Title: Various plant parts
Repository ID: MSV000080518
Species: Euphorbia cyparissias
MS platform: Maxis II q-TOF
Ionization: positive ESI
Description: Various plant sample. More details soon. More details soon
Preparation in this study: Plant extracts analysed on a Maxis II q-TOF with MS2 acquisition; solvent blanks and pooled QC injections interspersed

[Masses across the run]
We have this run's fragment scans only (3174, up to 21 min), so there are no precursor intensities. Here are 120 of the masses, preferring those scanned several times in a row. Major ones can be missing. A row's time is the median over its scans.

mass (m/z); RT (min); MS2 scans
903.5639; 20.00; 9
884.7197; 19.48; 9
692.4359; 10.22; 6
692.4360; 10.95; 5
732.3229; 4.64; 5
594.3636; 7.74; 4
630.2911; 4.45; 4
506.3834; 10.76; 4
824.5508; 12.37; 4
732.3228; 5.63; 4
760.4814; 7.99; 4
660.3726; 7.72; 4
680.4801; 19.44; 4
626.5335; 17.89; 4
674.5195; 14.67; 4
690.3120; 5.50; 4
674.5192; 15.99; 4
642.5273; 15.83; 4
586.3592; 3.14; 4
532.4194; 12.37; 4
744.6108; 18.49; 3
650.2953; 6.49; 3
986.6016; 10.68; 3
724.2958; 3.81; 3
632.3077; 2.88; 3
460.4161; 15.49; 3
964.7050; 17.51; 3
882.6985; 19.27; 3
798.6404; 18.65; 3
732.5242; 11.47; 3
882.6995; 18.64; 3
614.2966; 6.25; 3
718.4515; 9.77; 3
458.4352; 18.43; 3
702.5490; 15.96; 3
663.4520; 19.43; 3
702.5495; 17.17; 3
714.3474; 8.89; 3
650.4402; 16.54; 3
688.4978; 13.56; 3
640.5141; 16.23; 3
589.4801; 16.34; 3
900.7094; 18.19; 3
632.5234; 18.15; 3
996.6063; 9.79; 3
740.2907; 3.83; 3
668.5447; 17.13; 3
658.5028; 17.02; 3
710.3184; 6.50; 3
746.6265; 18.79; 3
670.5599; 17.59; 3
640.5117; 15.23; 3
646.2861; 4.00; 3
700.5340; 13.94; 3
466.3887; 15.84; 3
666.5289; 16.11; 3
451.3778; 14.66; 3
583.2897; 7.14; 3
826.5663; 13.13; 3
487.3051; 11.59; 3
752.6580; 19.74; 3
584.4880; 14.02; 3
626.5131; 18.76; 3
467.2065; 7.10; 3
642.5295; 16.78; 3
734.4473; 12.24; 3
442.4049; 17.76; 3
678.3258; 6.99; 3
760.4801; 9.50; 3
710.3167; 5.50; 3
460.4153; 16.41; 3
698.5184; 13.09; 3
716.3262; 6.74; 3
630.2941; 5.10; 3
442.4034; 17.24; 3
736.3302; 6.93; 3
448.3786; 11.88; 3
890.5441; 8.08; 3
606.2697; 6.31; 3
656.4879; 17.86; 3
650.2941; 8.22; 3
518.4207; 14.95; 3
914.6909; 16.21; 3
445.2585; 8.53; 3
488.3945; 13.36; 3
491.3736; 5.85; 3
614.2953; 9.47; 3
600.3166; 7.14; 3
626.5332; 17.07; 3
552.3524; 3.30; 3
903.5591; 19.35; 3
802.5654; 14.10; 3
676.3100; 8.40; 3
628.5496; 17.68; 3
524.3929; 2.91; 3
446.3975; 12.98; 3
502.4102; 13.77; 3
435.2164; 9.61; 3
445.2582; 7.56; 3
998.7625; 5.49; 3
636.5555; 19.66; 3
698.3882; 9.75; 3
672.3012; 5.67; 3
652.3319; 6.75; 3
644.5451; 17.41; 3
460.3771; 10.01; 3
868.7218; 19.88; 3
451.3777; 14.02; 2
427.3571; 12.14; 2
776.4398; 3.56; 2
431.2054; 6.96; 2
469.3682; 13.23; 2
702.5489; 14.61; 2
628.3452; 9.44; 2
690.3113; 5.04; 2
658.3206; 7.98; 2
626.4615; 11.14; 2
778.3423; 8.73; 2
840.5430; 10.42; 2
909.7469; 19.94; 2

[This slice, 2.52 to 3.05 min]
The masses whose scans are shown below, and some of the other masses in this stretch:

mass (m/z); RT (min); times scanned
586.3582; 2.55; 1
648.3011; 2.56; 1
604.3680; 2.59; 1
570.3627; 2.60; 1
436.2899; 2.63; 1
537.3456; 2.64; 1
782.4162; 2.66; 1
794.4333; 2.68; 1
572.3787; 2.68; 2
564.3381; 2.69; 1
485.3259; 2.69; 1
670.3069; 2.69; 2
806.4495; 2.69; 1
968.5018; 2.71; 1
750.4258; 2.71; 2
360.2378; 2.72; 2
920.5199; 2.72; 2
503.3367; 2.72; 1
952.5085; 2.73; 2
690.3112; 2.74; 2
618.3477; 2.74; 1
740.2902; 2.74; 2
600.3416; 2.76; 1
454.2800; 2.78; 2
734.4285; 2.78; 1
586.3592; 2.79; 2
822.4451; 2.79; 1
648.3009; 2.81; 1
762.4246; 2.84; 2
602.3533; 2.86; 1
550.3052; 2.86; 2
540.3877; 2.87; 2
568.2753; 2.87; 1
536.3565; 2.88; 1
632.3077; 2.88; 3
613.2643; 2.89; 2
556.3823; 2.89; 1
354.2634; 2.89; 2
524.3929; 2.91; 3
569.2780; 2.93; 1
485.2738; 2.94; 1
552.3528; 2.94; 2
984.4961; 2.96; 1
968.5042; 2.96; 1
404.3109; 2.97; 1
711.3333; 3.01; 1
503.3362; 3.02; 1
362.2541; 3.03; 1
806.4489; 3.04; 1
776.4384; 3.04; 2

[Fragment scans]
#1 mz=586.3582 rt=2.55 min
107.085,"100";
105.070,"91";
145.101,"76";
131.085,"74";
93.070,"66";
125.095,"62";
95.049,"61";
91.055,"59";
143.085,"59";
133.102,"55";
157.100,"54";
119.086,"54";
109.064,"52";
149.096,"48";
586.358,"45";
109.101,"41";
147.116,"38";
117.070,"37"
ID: Likely formula C30H48O10 ([M+NH4]+, ion C30H52NO10+).
Peaks:
- 91.055 C7H7+
- 93.070 C7H9+
- 95.049 C6H7O+
- 105.070 C8H9+
- 107.085 C8H11+
- 109.064 C7H9O+
- 109.101 C8H13+
- 117.070 C9H9+
- 119.086 C9H11+
- 125.095 C8H13O+
- 131.085 C10H11+
- 143.085 C11H11+
- 145.101 C11H13+
- 147.116 C11H15+
- 149.096 C10H13O+
- 157.100 C12H13+
- 586.358 C30H52NO10+ precursor

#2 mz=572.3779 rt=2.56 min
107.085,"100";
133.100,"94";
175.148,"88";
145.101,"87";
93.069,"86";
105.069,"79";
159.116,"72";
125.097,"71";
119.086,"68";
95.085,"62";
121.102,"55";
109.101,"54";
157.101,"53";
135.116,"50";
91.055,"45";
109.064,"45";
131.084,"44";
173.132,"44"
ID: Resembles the [M+NH4]+ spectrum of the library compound (C=C1C(OC2OC(CO)C(O)C(O)C2O)CC2C(C)(C)C(O)CCC2(C)C1CCC(C)=CCO, m/z 502.3374); the precursor differs by +C4H6O. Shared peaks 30, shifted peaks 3. Likely C30H50O9, observed as [M+NH4]+. The link is tentative.
Peaks:
- 91.055 C7H7+
- 93.069 C7H9+
- 95.085 C7H11+
- 105.069 C8H9+
- 107.085 C8H11+
- 109.101 C8H13+
- 119.086 C9H11+
- 125.097 C8H13O+
- 131.084 C10H11+
- 135.116 C10H15+
- 145.101 C11H13+
- 157.101 C12H13+
- 159.116 C12H15+
- 173.132 C13H17+
- 175.148 C13H19+

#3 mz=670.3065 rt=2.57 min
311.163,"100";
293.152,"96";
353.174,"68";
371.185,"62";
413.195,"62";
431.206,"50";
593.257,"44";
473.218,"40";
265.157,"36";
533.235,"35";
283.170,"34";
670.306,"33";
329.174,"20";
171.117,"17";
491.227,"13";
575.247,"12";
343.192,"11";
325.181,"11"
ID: Likely formula C32H44O14 ([M+NH4]+, ion C32H48NO14+).
Peaks:
- 171.117 C13H15+
- 265.157 C19H21O+
- 283.170 C19H23O2+
- 293.152 C20H21O2+
- 311.163 C20H23O3+
- 325.181 C21H25O3+
- 329.174 C20H25O4+
- 353.174 C22H25O4+
- 371.185 C22H27O5+
- 413.195 C24H29O6+
- 431.206 C24H31O7+
- 533.235 C28H37O10+ loss of C4H11NO4
- 575.247 C30H39O11+
- 593.257 C30H41O12+ loss of C2H7NO2
- 670.306 C32H48NO14+ precursor

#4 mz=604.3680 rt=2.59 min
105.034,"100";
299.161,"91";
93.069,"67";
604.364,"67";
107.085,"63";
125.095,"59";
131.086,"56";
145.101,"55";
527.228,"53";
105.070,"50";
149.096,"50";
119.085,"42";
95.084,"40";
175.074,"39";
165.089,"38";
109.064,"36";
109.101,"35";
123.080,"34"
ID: Ranked ion formulas (unconfirmed): C30H54NO11+ 0.14.

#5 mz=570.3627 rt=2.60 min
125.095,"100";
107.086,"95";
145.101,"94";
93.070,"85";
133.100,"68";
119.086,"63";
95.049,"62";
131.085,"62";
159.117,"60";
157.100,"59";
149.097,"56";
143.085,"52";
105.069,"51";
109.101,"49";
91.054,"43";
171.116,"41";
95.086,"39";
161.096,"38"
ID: Likely formula C30H48O9 ([M+NH4]+, ion C30H52NO9+).
Peaks:
- 91.054 C7H7+
- 93.070 C7H9+
- 95.049 C6H7O+
- 95.086 C7H11+
- 105.069 C8H9+
- 107.086 C8H11+
- 109.101 C8H13+
- 119.086 C9H11+
- 125.095 C8H13O+
- 131.085 C10H11+
- 143.085 C11H11+
- 145.101 C11H13+
- 149.097 C10H13O+
- 157.100 C12H13+
- 159.117 C12H15+
- 161.096 C11H13O+
- 171.116 C13H15+

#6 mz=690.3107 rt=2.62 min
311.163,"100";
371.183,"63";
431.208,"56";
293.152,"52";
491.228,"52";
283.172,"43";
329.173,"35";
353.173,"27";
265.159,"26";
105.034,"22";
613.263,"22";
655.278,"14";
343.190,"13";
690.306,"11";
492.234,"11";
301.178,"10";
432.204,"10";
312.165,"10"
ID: Ion formula C35H48NO13+; adduct and structure open.
Peaks:
- 105.034 C7H5O+
- 265.159 C19H21O+
- 293.152 C20H21O2+
- 301.178 C19H25O3+
- 311.163 C20H23O3+
- 329.173 C20H25O4+
- 343.190 C21H27O4+
- 353.173 C22H25O4+
- 371.183 C22H27O5+
- 491.228 C26H35O9+ loss of C9H13NO4
- 613.263 C33H41O11+ loss of C2H7NO2
- 655.278 C35H43O12+ loss of H2O + NH3
- 690.306 C35H48NO13+ precursor

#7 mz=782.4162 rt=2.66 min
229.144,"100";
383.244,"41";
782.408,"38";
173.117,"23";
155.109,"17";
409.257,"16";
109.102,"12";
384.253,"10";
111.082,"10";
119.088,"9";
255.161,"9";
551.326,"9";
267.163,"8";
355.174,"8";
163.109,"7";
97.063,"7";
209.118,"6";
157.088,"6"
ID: Small ions: 109.102 C8H13+.

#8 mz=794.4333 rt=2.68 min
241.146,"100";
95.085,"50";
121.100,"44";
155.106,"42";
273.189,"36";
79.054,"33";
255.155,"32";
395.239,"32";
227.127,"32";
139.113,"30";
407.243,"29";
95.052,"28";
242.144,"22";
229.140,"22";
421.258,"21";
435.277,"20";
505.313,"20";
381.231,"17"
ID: No annotation.

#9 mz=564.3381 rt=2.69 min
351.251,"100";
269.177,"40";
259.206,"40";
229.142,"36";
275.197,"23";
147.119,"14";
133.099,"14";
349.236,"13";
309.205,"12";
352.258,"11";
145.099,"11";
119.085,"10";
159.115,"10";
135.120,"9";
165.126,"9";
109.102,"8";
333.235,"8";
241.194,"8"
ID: Ion formula C27H50NO11+; adduct and structure open.
Peaks:
- 109.102 C8H13+
- 119.085 C9H11+
- 159.115 C12H15+
- 165.126 C11H17O+
- 229.142 C12H21O4+
- 241.194 C18H25+
- 259.206 C18H27O+
- 309.205 C18H29O4+
- 351.251 C21H35O4+

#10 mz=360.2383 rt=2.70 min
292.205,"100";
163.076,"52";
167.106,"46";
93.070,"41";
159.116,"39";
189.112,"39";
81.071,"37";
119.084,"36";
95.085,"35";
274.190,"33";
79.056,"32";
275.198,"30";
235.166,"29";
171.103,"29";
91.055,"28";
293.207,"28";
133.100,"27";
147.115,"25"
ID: Ion formula C18H34NO6+; adduct and structure open.
Peaks:
- 79.056 C6H7+
- 81.071 C6H9+
- 91.055 C7H7+
- 93.070 C7H9+
- 95.085 C7H11+
- 119.084 C9H11+
- 147.115 C11H15+
- 159.116 C12H15+
- 163.076 C10H11O2+
- 167.106 C10H15O2+ loss of C8H19NO4
- 189.112 C9H17O4+ loss of C9H17NO2
- 235.166 C15H23O2+

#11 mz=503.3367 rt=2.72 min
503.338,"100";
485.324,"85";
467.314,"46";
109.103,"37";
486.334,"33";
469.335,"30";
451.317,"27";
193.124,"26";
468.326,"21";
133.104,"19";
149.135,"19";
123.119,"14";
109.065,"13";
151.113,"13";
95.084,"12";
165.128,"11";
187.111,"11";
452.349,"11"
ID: Ion formula probably C30H47O6+.
Peaks:
- 95.084 C7H11+
- 109.065 C7H9O+
- 151.113 C10H15O+
- 165.128 C11H17O+
- 187.111 C13H15O+
- 193.124 C12H17O2+
- 467.314 C30H43O4+ loss of 2 H2O
- 485.324 C30H45O5+ loss of H2O
- 503.338 C30H47O6+ precursor

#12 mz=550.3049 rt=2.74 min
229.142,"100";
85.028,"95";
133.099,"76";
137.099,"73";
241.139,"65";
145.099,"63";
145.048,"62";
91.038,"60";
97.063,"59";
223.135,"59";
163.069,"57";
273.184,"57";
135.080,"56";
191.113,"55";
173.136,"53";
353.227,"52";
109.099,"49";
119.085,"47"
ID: Small ions: 91.038 C3H7O3+.

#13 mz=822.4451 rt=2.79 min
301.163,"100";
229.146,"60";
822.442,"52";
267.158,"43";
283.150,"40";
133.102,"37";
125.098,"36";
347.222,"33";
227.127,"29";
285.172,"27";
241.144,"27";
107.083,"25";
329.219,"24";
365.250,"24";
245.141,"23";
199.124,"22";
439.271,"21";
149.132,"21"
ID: Unknown.

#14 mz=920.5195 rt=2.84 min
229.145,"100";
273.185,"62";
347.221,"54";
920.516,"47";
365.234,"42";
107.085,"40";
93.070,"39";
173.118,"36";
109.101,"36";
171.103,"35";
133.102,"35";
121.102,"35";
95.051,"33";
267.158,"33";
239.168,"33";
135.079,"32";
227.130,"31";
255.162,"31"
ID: Small ions: 109.101 C8H13+, 95.051 C6H7O+, 93.070 C7H9+.

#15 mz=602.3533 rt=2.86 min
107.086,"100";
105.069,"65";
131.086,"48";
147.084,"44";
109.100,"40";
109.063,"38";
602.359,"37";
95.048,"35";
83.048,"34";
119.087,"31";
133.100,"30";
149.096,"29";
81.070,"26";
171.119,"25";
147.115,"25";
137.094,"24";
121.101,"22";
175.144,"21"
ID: Small ions: 107.086 C8H11+.

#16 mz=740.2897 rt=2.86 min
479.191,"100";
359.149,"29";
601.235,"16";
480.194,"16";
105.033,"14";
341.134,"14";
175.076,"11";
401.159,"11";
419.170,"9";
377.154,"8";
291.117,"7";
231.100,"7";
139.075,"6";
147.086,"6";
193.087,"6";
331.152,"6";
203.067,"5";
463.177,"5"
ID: Likely Kansuinine B, C=C1C(OC(=O)c2ccccc2)C(O)C(=O)C(C)(C)C2OC2C(C)C(=O)C2(OC(C)=O)C(C1OC(=O)c1ccccc1)C(OC(C)=O)C(C)(O)C2O or a close isomer (C38H42O14, [M+NH4]+).
Peaks:
- 105.033 C7H5O+
- 139.075 C8H11O2+
- 175.076 C11H11O2+
- 193.087 C11H13O3+
- 231.100 C14H15O3+
- 291.117 C23H15+
- 331.152 C19H23O5+
- 359.149 C20H23O6+
- 401.159 C22H25O7+
- 479.191 C24H31O10+
Chance of each structure for C38H42O14 [M+NH4]+:
- Kansuinine B, C=C1C(OC(=O)c2ccccc2)C(O)C(=O)C(C)(C)C2OC2C(C)C(=O)C2(OC(C)=O)C(C1OC(=O)c1ccccc1)C(OC(C)=O)C(C)(O)C2O (0.30)
- kansuinin C, C=C1C(OC(=O)c2ccccc2)C(O)C(=O)C(C)(C)C2OC2C(C)C(=O)C2(O)C(C1OC(=O)c1ccccc1)C(OC(C)=O)C(C)(O)C2OC(C)=O (0.06)
- other (0.64)

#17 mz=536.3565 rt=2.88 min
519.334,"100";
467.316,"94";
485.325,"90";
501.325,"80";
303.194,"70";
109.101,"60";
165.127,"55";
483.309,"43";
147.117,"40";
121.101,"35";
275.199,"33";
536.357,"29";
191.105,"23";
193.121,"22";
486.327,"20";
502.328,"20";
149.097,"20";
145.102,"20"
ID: Likely formula C30H46O7 ([M+NH4]+, ion C30H50NO7+).
Peaks:
- 109.101 C8H13+
- 145.102 C11H13+
- 147.117 C11H15+
- 149.097 C10H13O+
- 165.127 C11H17O+
- 191.105 C12H15O2+
- 193.121 C12H17O2+
- 275.199 C18H27O2+
- 303.194 C19H27O3+
- 483.309 C30H43O5+ loss of 2 H2O + NH3
- 501.325 C30H45O6+ loss of H2O + NH3
- 519.334 C30H47O7+ loss of NH3
- 536.357 C30H50NO7+ precursor

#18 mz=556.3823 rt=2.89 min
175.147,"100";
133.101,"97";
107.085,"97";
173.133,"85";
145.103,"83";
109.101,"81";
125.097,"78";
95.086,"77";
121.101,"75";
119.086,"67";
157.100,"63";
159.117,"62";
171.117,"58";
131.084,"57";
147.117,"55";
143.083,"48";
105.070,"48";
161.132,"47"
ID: Likely formula C30H50O8 ([M+NH4]+, ion C30H54NO8+). Likely class: Prenol lipids.
Peaks:
- 95.086 C7H11+
- 105.070 C8H9+
- 107.085 C8H11+
- 109.101 C8H13+
- 119.086 C9H11+
- 125.097 C8H13O+
- 131.084 C10H11+
- 145.103 C11H13+
- 147.117 C11H15+
- 157.100 C12H13+
- 159.117 C12H15+
- 161.132 C12H17+
- 171.117 C13H15+
- 173.133 C13H17+
- 175.147 C13H19+

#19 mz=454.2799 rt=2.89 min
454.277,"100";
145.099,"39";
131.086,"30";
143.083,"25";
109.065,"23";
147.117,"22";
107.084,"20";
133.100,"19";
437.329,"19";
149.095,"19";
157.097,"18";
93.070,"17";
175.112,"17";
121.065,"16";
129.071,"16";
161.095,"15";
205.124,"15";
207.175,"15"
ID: Ion formula probably C24H40NO7+.
Peaks:
- 93.070 C7H9+
- 107.084 C8H11+
- 109.065 C7H9O+
- 121.065 C8H9O+
- 129.071 C10H9+
- 131.086 C10H11+
- 145.099 C11H13+
- 147.117 C11H15+
- 149.095 C10H13O+
- 161.095 C11H13O+
- 175.112 C12H15O+
- 205.124 C13H17O2+
- 207.175 C14H23O+
- 454.277 C24H40NO7+ precursor

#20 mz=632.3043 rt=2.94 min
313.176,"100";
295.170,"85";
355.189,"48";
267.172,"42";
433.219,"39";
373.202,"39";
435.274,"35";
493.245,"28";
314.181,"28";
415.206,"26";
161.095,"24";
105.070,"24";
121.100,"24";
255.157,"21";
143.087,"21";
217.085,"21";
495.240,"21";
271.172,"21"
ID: Ion formula probably C33H46NO11+.
Peaks:
- 105.070 C8H9+
- 143.087 C11H11+
- 161.095 C11H13O+
- 217.085 C13H13O3+
- 255.157 C14H23O4+
- 267.172 C19H23O+
- 271.172 C18H23O2+
- 295.170 C20H23O2+
- 313.176 C20H25O3+
- 355.189 C22H27O4+
- 433.219 C24H33O7+ loss of C9H13NO4
- 435.274 C25H39O6+ loss of C8H7NO5
- 493.245 C26H37O9+ loss of C7H9NO2
- 495.240 C29H35O7+ loss of C4H11NO4

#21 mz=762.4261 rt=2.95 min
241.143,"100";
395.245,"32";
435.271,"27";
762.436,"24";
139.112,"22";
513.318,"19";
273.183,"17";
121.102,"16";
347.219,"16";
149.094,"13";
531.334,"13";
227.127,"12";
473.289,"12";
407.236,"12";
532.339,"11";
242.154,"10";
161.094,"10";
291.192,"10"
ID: Unassigned.

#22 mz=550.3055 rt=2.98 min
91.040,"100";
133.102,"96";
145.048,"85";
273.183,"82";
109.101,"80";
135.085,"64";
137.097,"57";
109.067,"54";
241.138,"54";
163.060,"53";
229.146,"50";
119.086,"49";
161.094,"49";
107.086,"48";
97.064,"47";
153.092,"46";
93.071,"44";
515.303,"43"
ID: Ion formula probably C29H44NO9+. A better scan would help confirm this.
Peaks:
- 91.040 C3H7O3+
- 93.071 C7H9+
- 97.064 C6H9O+
- 107.086 C8H11+
- 109.101 C8H13+
- 119.086 C9H11+
- 137.097 C9H13O+
- 145.048 C6H9O4+
- 153.092 C9H13O2+
- 163.060 C6H11O5+
- 273.183 C18H25O2+

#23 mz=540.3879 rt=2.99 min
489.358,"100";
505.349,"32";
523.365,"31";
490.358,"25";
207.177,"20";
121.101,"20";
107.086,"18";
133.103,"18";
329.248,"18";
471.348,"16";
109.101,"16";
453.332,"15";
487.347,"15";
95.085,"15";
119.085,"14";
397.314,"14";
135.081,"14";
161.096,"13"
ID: Likely formula C30H50O7 ([M+NH4]+, ion C30H54NO7+). A better scan would help confirm this.
Peaks:
- 95.085 C7H11+
- 107.086 C8H11+
- 109.101 C8H13+
- 119.085 C9H11+
- 135.081 C9H11O+
- 161.096 C11H13O+
- 397.314 C27H41O2+
- 505.349 C30H49O6+ loss of H2O + NH3
- 523.365 C30H51O7+ loss of NH3

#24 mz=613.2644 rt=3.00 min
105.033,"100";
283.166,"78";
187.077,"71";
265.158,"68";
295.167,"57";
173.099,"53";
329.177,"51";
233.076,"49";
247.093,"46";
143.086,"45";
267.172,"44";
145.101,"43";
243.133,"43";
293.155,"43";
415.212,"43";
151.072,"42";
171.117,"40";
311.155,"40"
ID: Ranked ion formulas (unconfirmed): C28H46NaO11S+ 0.12.

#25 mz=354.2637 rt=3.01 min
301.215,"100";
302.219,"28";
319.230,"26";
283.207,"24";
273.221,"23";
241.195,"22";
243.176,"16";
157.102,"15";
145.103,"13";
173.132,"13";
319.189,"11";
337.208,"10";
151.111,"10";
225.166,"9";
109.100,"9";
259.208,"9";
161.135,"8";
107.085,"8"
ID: Likely formula C20H32O4 ([M+NH4]+, ion C20H36NO4+).
Peaks:
- 107.085 C8H11+
- 109.100 C8H13+
- 151.111 C10H15O+
- 157.102 C12H13+
- 173.132 C13H17+
- 225.166 C17H21+
- 241.195 C18H25+
- 243.176 C17H23O+
- 259.208 C18H27O+
- 273.221 C19H29O+
- 283.207 C20H27O+
- 301.215 C20H29O2+ loss of 2 H2O + NH3
- 319.230 C20H31O3+ loss of H2O + NH3

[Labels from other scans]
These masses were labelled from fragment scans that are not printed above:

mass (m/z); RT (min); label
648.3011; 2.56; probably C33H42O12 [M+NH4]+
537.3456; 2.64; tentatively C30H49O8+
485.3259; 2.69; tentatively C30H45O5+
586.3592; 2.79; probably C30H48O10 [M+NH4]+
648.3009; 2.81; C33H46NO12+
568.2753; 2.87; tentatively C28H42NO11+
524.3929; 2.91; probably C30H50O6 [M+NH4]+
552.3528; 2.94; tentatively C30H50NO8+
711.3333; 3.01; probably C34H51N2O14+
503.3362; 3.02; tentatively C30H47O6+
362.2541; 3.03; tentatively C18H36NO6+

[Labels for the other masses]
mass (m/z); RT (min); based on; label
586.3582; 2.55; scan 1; probably C30H48O10 [M+NH4]+
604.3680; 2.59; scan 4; unlabelled
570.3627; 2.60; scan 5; probably C30H48O9 [M+NH4]+
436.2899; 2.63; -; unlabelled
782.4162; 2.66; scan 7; unlabelled
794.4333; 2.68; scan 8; unlabelled
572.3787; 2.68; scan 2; probably C30H50O9 [M+NH4]+
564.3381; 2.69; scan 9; C27H50NO11+
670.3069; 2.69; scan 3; probably C32H44O14 [M+NH4]+
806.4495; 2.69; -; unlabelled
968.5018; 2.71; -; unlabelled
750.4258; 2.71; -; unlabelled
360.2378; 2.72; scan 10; C18H34NO6+
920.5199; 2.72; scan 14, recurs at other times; unlabelled (perhaps background, or a peak's tail)
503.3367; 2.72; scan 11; tentatively C30H47O6+
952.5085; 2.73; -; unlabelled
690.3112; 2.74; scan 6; C35H48NO13+
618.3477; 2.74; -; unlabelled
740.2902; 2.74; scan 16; likely Kansuinine B or an isomer, C38H42O14 [M+NH4]+
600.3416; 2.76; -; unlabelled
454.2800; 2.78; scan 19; tentatively C24H40NO7+
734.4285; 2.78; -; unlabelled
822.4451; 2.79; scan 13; unlabelled
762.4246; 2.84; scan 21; unlabelled
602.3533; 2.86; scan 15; unlabelled
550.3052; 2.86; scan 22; tentatively C29H44NO9+
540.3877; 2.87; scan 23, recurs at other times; probably C30H50O7 [M+NH4]+ (perhaps background, or a peak's tail)
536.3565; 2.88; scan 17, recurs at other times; probably C30H46O7 [M+NH4]+ (perhaps background, or a peak's tail)
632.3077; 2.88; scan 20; tentatively C33H46NO11+
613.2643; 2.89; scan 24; unlabelled
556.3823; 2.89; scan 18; probably C30H50O8 [M+NH4]+
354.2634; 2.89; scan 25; probably C20H32O4 [M+NH4]+
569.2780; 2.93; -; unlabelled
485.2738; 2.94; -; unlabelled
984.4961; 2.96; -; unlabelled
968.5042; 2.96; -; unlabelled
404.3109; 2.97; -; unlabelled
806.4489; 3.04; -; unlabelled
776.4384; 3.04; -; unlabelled